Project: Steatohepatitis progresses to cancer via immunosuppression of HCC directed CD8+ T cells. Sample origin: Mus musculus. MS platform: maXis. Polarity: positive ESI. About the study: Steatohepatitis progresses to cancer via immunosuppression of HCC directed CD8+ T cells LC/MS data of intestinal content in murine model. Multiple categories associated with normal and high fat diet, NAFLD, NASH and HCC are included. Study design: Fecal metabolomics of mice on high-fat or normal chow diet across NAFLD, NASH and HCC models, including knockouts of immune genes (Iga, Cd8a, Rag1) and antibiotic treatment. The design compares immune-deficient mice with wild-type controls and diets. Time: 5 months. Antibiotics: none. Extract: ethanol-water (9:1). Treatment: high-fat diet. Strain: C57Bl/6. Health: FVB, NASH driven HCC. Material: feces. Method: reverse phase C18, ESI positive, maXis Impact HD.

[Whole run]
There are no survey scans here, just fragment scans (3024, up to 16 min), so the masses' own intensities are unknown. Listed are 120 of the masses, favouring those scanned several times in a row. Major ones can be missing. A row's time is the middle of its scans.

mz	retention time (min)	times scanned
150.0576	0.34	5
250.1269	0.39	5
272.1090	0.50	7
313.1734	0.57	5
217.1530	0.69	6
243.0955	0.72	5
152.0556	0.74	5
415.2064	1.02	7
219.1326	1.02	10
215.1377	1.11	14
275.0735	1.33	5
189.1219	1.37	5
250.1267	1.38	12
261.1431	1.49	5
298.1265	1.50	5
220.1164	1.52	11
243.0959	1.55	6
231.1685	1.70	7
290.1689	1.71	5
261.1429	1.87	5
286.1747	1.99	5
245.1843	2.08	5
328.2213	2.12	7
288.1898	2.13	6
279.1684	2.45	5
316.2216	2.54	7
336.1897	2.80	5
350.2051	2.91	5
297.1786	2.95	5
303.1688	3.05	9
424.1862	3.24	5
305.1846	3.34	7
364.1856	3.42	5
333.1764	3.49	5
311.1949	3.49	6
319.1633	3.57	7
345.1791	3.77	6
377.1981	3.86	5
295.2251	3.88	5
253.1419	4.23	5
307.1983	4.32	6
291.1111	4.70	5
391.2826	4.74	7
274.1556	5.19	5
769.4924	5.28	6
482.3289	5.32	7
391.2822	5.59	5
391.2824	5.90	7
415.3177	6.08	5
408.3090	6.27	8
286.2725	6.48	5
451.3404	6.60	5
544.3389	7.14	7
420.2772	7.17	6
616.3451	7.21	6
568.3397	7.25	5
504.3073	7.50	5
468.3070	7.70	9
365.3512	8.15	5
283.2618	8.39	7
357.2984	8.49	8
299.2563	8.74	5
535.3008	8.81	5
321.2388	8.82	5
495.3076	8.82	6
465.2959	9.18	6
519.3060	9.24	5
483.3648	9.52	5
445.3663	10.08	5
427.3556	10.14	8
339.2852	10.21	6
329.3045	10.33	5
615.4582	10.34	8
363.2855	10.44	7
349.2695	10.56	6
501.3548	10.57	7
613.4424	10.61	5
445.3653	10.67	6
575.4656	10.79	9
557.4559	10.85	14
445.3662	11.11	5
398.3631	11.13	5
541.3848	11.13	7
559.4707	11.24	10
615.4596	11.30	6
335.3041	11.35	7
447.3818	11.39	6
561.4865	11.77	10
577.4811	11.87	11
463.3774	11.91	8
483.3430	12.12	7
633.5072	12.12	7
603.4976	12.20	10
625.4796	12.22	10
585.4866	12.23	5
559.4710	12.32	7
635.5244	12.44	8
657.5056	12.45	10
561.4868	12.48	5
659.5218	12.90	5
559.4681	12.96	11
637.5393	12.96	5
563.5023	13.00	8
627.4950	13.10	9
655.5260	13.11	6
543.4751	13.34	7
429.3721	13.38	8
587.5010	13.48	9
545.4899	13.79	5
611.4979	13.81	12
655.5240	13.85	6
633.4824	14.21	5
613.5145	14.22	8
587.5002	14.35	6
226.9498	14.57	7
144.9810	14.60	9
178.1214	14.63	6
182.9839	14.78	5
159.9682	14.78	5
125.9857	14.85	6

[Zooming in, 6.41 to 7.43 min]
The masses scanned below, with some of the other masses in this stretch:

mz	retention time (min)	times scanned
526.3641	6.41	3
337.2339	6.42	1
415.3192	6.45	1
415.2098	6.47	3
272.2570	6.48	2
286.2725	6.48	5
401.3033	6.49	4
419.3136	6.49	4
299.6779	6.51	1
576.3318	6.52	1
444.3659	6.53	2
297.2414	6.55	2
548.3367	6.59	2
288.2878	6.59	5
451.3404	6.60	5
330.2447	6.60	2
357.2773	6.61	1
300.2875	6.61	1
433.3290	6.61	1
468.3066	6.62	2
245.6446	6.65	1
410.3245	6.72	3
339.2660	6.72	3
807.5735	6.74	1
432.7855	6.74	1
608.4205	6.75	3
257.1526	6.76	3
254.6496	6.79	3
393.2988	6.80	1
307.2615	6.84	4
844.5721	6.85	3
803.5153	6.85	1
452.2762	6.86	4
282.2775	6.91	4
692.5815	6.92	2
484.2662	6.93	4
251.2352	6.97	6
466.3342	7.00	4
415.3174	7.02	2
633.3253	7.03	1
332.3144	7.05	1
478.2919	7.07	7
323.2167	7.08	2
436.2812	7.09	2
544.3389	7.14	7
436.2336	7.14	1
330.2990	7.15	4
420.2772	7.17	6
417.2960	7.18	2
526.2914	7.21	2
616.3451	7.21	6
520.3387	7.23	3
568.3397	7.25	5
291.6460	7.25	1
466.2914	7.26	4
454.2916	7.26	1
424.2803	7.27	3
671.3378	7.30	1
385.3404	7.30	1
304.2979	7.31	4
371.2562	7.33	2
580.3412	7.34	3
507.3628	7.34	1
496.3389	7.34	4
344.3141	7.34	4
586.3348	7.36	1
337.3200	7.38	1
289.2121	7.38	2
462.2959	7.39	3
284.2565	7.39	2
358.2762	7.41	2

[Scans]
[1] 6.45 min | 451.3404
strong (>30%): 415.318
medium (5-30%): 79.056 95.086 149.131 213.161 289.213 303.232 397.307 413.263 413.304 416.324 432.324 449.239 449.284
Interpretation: The ion is C27H47O5+. Confidence 0.97.
Peak assignments:
  95.086 C7H11+
  149.131 C11H17+
  289.213 C19H29O2+
  303.232 C20H31O2+
  397.307 C27H41O2+
  415.318 C27H43O3+

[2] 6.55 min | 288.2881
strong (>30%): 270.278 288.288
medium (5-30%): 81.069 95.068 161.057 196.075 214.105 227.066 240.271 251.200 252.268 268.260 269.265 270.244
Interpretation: Ion formula probably C17H38NO2+. Confidence 0.85.
Peak assignments:
  81.069 C6H9+
  252.268 C17H34N+
  270.278 C17H36NO+
  288.288 precursor

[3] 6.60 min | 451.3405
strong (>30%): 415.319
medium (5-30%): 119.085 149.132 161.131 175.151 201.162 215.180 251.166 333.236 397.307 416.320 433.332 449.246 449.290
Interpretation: C27H47O5+; most likely C27H46O5 as [M+H]+. No structure assigned. Confidence 0.78.
Peak assignments:
  119.085 C9H11+
  149.132 C11H17+
  161.131 C12H17+
  201.162 C15H21+
  215.180 C16H23+
  397.307 C27H41O2+
  415.319 C27H43O3+
  433.332 C27H45O4+

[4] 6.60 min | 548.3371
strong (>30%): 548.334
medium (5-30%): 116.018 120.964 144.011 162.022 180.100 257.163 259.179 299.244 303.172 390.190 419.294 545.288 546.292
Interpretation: Mass differences fit C5H7NO3 to 419.294.

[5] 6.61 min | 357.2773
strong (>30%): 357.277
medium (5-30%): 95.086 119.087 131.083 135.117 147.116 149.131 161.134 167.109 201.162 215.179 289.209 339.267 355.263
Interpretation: The ion is C24H37O2+.

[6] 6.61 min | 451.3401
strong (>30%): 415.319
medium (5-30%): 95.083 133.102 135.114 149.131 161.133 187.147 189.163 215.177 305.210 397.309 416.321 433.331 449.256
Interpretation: Level 3: related to the [M+H-H2O]+ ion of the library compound, CC(CCCC(CO)C(=O)O)C1CCC2C3C(O)CC4CC(O)CCC4(C)C3CC(O)C12C, with +H2 (+2.0157 Da). That gives C27H47O5+. The formula is firmer than the structure.
Peak assignments:
  133.102 C10H13+
  149.131 C11H17+
  161.133 C12H17+
  187.147 C14H19+
  189.163 C14H21+
  215.177 C16H23+
  305.210 C19H29O3+
  397.309 C27H41O2+
  415.319 C27H43O3+
  433.331 C27H45O4+

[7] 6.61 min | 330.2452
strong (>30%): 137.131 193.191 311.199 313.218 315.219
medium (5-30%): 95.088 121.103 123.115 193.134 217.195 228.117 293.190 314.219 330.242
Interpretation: Ion formula probably C18H36NO2S+. This scan alone may not settle the call. Much of the strong signal is not assigned to this ion.

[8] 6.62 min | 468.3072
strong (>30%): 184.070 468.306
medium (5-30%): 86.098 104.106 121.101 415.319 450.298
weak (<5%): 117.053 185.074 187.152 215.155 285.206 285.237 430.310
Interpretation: LPC 14:0, C22H46NO7P, [M+H]+; lysophosphatidylcholine by its class-specific fragments.
Peak assignments:
  104.106 C5H14NO+
  117.053 C5H9O3+
  121.101 C9H13+
  285.206 C16H29O4+
  450.298 C22H45NO6P+
  468.306 precursor

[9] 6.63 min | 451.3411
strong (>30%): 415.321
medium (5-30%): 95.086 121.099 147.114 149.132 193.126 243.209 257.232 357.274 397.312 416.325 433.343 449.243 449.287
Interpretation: Ion formula probably C27H47O5+. Confidence 0.84.
Peak assignments:
  95.086 C7H11+
  149.132 C11H17+
  243.209 C18H27+
  357.274 C24H37O2+
  397.312 C27H41O2+
  415.321 C27H43O3+

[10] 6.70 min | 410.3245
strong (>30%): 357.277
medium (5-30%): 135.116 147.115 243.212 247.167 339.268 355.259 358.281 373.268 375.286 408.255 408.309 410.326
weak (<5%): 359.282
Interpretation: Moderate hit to Deoxycholic acid, CC(CCC(=O)O)C1CCC2C3CCC4CC(O)CCC4(C)C3CC(O)C12C; C24H40O4 as [M+NH4]+. The formula is firmer than the structure. The spectrum does not separate it from ChenoDeoxyCholic acid (CC(CCC(=O)O)C1CCC2C3C(O)CC4CC(O)CCC4(C)C3CCC12C). Belongs to Lipids and lipid-like molecules / Steroids and steroid derivatives.
Peak assignments:
  135.116 C10H15+
  147.115 C11H15+
  339.268 C24H35O+
  357.277 C24H37O2+
  375.286 C24H39O3+
  410.326 precursor

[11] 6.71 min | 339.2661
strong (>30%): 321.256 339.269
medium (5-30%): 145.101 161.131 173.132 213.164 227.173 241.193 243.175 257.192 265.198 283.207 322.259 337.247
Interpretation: Ion formula probably C24H35O+. This scan alone may not settle the call. Confidence 0.80.
Peak assignments:
  145.101 C11H13+
  161.131 C12H17+
  173.132 C13H17+
  213.164 C16H21+
  241.193 C18H25+
  243.175 C17H23O+
  283.207 C20H27O+
  321.256 C24H33+
  339.269 precursor

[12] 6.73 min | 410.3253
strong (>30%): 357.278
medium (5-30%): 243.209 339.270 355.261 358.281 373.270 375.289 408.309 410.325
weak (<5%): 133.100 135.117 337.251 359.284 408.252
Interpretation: Likely ChenoDeoxyCholic acid, CC(CCC(=O)O)C1CCC2C3C(O)CC4CC(O)CCC4(C)C3CCC12C or a close isomer (C24H40O4, [M+NH4]+). Confidence 0.84. Class: Steroids and steroid derivatives.
Peak assignments:
  135.117 C10H15+
  357.278 C24H37O2+
  375.289 C24H39O3+
  410.325 precursor

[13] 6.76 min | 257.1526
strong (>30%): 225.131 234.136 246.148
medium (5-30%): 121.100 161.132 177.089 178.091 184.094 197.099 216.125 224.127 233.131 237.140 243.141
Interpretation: Fragments with one fitting formula: 161.132 C12H17+.

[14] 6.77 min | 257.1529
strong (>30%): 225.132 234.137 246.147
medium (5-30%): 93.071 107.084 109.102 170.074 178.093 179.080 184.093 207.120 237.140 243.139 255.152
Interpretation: Fragments with one fitting formula: 93.071 C7H9+.

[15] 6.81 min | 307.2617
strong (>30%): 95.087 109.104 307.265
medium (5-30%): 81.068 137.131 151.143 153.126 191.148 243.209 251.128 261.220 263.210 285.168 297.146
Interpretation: The ion is C20H35O2+.

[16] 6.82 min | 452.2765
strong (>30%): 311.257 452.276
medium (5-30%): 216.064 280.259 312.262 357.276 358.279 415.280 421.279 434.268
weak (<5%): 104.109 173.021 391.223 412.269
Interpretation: [M+H]+ of LPE 16:1, C21H42NO7P (rule-based lipid annotation).
Peak assignments:
  311.257 C19H35O3+
  391.223 C19H36O6P+
  434.268 C21H41NO6P+
  452.276 precursor

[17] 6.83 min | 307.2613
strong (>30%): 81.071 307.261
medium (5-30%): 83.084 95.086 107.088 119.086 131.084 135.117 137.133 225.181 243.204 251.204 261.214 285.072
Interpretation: Ion formula probably C20H35O2+.

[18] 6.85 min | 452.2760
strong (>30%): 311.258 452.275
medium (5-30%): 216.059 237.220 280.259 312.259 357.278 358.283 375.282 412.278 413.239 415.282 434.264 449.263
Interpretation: Fragments are those of a lysophosphatidylethanolamine. Mass fits LPE 16:1, C21H42NO7P, as [M+H]+. Double-bond position and branching are not determined.
Peak assignments:
  237.220 C16H29O+
  311.258 C19H35O3+
  434.264 C21H41NO6P+
  452.275 precursor

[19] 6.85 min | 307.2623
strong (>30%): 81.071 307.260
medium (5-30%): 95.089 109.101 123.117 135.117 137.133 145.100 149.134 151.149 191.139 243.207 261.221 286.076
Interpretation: The ion is C20H35O2+.

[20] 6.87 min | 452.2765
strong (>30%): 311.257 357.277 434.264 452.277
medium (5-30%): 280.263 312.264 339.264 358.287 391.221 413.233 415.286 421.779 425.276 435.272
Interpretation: Level 3: LPE 16:1 | C21H42NO7P | [M+H]+.
Peak assignments:
  280.263 C18H34NO+
  311.257 C19H35O3+
  339.264 C17H40O4P+
  391.221 C19H36O6P+
  434.264 C21H41NO6P+
  452.277 precursor

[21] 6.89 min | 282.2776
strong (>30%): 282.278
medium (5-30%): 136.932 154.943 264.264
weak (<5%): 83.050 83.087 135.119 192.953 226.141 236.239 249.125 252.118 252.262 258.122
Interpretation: Ion formula probably C18H36NO+.

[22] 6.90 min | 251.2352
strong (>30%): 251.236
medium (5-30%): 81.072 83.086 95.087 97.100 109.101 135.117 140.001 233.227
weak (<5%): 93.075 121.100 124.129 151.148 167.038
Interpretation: The ion is C17H31O+.

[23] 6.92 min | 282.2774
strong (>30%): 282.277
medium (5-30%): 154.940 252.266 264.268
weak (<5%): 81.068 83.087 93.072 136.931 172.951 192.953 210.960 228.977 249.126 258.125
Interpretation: Ion formula probably C18H36NO+.

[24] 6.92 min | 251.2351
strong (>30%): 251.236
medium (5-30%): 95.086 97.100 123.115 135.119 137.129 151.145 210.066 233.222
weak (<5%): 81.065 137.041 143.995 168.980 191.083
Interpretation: The ion is C17H31O+.

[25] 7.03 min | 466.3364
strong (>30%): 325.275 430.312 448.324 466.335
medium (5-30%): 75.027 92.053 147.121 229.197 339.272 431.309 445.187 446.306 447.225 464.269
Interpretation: Ion formula probably C27H48NO3S+. This scan alone may not settle the call. Confidence 0.89.
Peak assignments:
  75.027 C3H7S+
  92.053 C3H10NS+
  147.121 C8H19S+
  229.197 C14H29S+
  325.275 C20H37O3+
  339.272 C21H39OS+
  430.312 C27H44NOS+
  448.324 C27H46NO2S+
  466.335 precursor
Possible structures for C27H47NO3S [M+H]+ (probability):
  CSCCNC(=O)CCC(C)C1CCC2C3CCC4CC(O)CCC4(C)C3CC(O)C12C, p=0.11
  CSCCNC(=O)CCC(C)C1CCC2C3C(O)CC4CC(O)CCC4(C)C3CCC12C, p=0.08
  none of these, p=0.81

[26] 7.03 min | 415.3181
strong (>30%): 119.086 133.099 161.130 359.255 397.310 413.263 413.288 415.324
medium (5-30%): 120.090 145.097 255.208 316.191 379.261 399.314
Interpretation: Mass differences fit H2O to 397.310, C4H8 to 359.255. Fragments with one fitting formula: 119.086 C9H11+.

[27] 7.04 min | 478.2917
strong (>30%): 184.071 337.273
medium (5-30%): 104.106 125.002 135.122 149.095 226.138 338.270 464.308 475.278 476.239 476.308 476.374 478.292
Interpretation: Ion formula probably C23H45NO7P+. Confidence 0.84. Class: Glycerophospholipids.
Peak assignments:
  104.106 C5H14NO+
  149.095 C10H13O+
  184.071 C5H15NO4P+
  337.273 C21H37O3+
  338.270 C20H36NO3+
  478.292 precursor

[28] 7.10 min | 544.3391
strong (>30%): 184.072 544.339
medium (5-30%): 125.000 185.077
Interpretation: [M+H]+ of LPC 20:4, C28H50NO7P (rule-based lipid annotation).
Peak assignments:
  125.000 C2H6O4P+
  184.072 C5H15NO4P+
  544.339 precursor

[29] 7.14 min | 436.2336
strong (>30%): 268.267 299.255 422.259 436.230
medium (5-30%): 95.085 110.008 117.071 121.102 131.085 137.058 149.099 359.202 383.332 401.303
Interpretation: Fragments with one fitting formula: 121.102 C9H13+, 95.085 C7H11+.

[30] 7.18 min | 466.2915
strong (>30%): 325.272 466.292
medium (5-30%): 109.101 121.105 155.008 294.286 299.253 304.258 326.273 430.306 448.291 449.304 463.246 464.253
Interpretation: [M+H]+ of LPE 17:1, C22H44NO7P (rule-based lipid annotation). The chain is known only by its carbons and double bonds.
Peak assignments:
  109.101 C8H13+
  155.008 C3H8O5P+
  325.272 C20H37O3+
  466.292 precursor

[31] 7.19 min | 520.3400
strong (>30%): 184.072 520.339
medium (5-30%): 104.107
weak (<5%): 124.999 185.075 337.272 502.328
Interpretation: Level 3: LPC 18:2 | C26H50NO7P | [M+H]+.
Peak assignments:
  104.107 C5H14NO+
  124.999 C2H6O4P+
  184.072 C5H15NO4P+
  337.272 C21H37O3+
  502.328 C26H49NO6P+
  520.339 precursor

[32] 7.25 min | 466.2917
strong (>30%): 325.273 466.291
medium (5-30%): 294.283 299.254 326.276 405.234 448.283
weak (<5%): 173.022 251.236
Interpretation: LPE 17:1, C22H44NO7P, [M+H]+; lysophosphatidylethanolamine by its class-specific fragments.
Peak assignments:
  299.254 C18H35O3+
  325.273 C20H37O3+
  448.283 C22H43NO6P+
  466.291 precursor

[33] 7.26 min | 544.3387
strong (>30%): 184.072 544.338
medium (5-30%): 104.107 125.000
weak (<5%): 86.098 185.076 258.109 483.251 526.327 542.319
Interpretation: [M+H]+ of LPC 20:4, C28H50NO7P (rule-based lipid annotation).
Peak assignments:
  104.107 C5H14NO+
  125.000 C2H6O4P+
  184.072 C5H15NO4P+
  526.327 C28H49NO6P+
  544.338 precursor

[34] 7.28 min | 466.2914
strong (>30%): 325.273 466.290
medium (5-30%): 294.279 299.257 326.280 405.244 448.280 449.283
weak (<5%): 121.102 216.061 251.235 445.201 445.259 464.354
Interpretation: [M+H]+ of LPE 17:1, C22H44NO7P (rule-based lipid annotation).
Peak assignments:
  121.102 C9H13+
  216.061 C5H15NO6P+
  251.235 C17H31O+
  294.279 C19H36NO+
  299.257 C18H35O3+
  325.273 C20H37O3+
  448.280 C22H43NO6P+
  466.290 precursor

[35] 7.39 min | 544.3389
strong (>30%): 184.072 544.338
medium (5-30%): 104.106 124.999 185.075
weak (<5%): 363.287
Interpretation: Lipid: LPC 20:4 (C28H50NO7P, [M+H]+). The chain is known only by its carbons and double bonds.
Peak assignments:
  104.106 C5H14NO+
  124.999 C2H6O4P+
  184.072 C5H15NO4P+
  544.338 precursor

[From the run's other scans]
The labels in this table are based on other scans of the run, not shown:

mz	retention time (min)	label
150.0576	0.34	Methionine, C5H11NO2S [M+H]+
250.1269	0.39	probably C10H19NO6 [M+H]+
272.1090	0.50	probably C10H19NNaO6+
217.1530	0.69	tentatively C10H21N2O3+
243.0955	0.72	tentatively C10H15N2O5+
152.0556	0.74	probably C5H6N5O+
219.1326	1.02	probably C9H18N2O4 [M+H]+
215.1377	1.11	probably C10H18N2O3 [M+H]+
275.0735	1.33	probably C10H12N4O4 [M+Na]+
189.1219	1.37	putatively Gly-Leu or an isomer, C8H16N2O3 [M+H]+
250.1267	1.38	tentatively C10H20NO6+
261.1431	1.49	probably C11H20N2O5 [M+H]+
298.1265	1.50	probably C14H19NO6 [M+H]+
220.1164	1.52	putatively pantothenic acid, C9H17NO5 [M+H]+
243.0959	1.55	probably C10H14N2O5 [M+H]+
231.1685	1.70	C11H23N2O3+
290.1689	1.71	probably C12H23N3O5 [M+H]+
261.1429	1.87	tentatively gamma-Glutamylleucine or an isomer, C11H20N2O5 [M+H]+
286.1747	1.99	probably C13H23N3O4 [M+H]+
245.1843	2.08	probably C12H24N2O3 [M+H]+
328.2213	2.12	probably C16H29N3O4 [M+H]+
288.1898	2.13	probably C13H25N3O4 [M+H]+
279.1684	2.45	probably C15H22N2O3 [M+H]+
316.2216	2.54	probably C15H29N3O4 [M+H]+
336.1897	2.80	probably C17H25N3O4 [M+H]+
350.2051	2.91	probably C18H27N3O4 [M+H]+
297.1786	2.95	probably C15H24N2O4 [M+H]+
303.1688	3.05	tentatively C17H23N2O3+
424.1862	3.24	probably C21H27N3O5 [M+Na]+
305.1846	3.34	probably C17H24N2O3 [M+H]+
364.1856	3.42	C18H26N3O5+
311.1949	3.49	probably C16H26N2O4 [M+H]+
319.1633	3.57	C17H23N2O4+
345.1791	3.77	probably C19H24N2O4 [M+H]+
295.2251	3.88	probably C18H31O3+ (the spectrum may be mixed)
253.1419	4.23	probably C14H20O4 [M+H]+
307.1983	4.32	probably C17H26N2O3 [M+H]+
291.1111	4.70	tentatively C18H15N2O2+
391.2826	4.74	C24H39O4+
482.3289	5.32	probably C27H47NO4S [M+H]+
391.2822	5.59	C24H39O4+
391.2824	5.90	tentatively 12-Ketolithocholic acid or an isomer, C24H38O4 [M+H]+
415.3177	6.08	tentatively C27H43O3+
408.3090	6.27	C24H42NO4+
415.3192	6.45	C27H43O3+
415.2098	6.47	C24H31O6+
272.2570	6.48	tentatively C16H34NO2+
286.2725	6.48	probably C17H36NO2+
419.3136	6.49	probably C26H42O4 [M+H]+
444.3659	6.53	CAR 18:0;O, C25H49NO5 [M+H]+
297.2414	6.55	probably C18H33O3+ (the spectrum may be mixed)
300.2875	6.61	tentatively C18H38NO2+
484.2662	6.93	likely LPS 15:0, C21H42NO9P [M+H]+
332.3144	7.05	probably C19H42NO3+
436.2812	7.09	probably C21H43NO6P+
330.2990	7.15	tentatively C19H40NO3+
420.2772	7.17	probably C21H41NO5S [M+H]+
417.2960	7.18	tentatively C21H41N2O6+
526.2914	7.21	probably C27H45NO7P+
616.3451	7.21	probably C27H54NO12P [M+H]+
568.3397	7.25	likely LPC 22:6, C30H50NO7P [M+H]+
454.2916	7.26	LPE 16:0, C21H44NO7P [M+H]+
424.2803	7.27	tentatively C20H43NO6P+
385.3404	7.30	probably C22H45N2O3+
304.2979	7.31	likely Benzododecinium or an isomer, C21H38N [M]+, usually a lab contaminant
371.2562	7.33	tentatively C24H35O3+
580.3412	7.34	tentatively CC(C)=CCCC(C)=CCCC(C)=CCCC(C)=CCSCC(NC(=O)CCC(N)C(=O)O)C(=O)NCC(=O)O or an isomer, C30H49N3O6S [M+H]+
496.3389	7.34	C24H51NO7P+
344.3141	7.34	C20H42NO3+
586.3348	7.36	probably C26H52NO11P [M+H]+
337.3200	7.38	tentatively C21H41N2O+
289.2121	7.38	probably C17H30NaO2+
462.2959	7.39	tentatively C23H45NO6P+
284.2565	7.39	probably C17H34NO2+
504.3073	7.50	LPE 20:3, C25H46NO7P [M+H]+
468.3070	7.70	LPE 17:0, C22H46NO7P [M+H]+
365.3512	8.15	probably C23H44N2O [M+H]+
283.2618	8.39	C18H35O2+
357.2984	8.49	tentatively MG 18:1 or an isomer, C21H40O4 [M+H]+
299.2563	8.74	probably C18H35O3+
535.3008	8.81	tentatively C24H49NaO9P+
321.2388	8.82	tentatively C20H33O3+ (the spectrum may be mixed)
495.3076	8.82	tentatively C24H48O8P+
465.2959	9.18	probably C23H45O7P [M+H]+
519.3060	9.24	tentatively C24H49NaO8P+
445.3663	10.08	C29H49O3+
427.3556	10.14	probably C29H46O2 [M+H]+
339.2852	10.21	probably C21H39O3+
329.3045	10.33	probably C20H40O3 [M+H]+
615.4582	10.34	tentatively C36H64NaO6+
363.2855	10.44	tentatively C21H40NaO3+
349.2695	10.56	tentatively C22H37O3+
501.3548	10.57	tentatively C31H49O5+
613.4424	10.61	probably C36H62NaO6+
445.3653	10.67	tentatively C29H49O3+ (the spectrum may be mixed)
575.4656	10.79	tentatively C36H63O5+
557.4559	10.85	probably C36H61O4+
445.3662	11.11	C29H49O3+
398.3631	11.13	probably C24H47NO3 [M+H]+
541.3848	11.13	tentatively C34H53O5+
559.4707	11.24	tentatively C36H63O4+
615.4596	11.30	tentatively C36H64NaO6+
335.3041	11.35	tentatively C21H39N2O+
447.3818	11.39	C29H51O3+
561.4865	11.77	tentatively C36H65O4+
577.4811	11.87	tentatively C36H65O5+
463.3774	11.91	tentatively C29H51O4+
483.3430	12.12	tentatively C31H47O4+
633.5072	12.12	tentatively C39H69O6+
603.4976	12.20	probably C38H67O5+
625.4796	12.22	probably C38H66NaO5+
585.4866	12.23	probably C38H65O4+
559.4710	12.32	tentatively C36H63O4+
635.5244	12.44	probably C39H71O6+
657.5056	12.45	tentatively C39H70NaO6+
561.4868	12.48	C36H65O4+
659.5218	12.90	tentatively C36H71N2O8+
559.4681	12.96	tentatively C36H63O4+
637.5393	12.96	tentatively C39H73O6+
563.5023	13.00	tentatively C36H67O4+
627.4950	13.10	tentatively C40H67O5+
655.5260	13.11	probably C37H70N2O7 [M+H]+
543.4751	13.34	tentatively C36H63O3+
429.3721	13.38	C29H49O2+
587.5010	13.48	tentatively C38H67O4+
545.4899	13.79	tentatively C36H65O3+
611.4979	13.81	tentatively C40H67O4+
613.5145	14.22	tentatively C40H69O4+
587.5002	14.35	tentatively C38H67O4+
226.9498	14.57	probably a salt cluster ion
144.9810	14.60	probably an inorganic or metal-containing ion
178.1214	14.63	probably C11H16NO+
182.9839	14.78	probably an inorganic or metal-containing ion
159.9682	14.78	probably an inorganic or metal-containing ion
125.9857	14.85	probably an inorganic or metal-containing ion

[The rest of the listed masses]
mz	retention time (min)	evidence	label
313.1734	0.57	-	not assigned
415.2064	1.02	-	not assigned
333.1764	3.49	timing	probably [M+Na]+ of the molecule that gives 311.1949 (C16H26N2O4)
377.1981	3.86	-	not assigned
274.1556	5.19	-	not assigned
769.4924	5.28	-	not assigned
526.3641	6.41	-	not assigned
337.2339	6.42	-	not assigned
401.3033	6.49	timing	probably [M+H-H2O]+ of the molecule that gives 419.3136 (C26H42O4)
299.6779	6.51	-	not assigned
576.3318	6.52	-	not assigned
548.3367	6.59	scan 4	not assigned
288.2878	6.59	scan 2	tentatively C17H38NO2+
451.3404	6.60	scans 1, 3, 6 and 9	probably C27H46O5 [M+H]+
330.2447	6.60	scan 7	tentatively C18H36NO2S+ (the spectrum may be mixed)
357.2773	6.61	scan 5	probably C24H37O2+
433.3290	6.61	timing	probably [M+H-H2O]+ of the molecule that gives 451.3404 (C27H46O5)
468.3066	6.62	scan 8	LPC 14:0, C22H46NO7P [M+H]+
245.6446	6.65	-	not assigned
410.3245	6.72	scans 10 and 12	likely ChenoDeoxyCholic acid or an isomer, C24H40O4 [M+NH4]+
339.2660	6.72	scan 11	tentatively C24H35O+
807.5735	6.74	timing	probably [2M+Na]+ of the molecule that gives 410.3245 (likely ChenoDeoxyCholic acid or an isomer)
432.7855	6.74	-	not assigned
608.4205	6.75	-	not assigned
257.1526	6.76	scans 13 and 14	not assigned
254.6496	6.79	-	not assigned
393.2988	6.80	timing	probably [M+H]+ of the molecule that gives 410.3245 (likely ChenoDeoxyCholic acid or an isomer)
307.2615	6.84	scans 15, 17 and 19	probably C20H35O2+
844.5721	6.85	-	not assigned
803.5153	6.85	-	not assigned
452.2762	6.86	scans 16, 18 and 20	LPE 16:1, C21H42NO7P [M+H]+
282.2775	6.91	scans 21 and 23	tentatively C18H36NO+
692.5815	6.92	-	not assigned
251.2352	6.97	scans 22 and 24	probably C17H31O+
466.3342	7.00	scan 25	tentatively C27H48NO3S+
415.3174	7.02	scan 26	not assigned
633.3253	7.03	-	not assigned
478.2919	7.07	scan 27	tentatively C23H45NO7P+
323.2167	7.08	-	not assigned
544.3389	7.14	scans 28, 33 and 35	LPC 20:4, C28H50NO7P [M+H]+
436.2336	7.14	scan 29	not assigned
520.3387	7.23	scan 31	LPC 18:2, C26H50NO7P [M+H]+
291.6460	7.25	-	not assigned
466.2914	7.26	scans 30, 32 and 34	LPE 17:1, C22H44NO7P [M+H]+
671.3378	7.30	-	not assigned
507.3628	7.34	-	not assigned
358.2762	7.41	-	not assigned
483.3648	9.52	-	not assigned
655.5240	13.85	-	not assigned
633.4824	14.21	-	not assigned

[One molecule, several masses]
- At 3.49 min, 2 masses probably come from one molecule, C16H26N2O4: 311.1949 [M+H]+ and 333.1764 [M+Na]+.
- At 6.49 min, 2 masses probably come from one molecule, C26H42O4: 419.3136 [M+H]+ and 401.3033 [M+H-H2O]+.
- At 6.60 min, 2 masses probably come from one molecule, C27H46O5: 451.3404 [M+H]+ and 433.3290 [M+H-H2O]+.
- At 6.72 min, 3 masses probably come from one molecule, likely ChenoDeoxyCholic acid or an isomer (C24H40O4): 410.3245 [M+NH4]+, 393.2988 [M+H]+ and 807.5735 [2M+Na]+.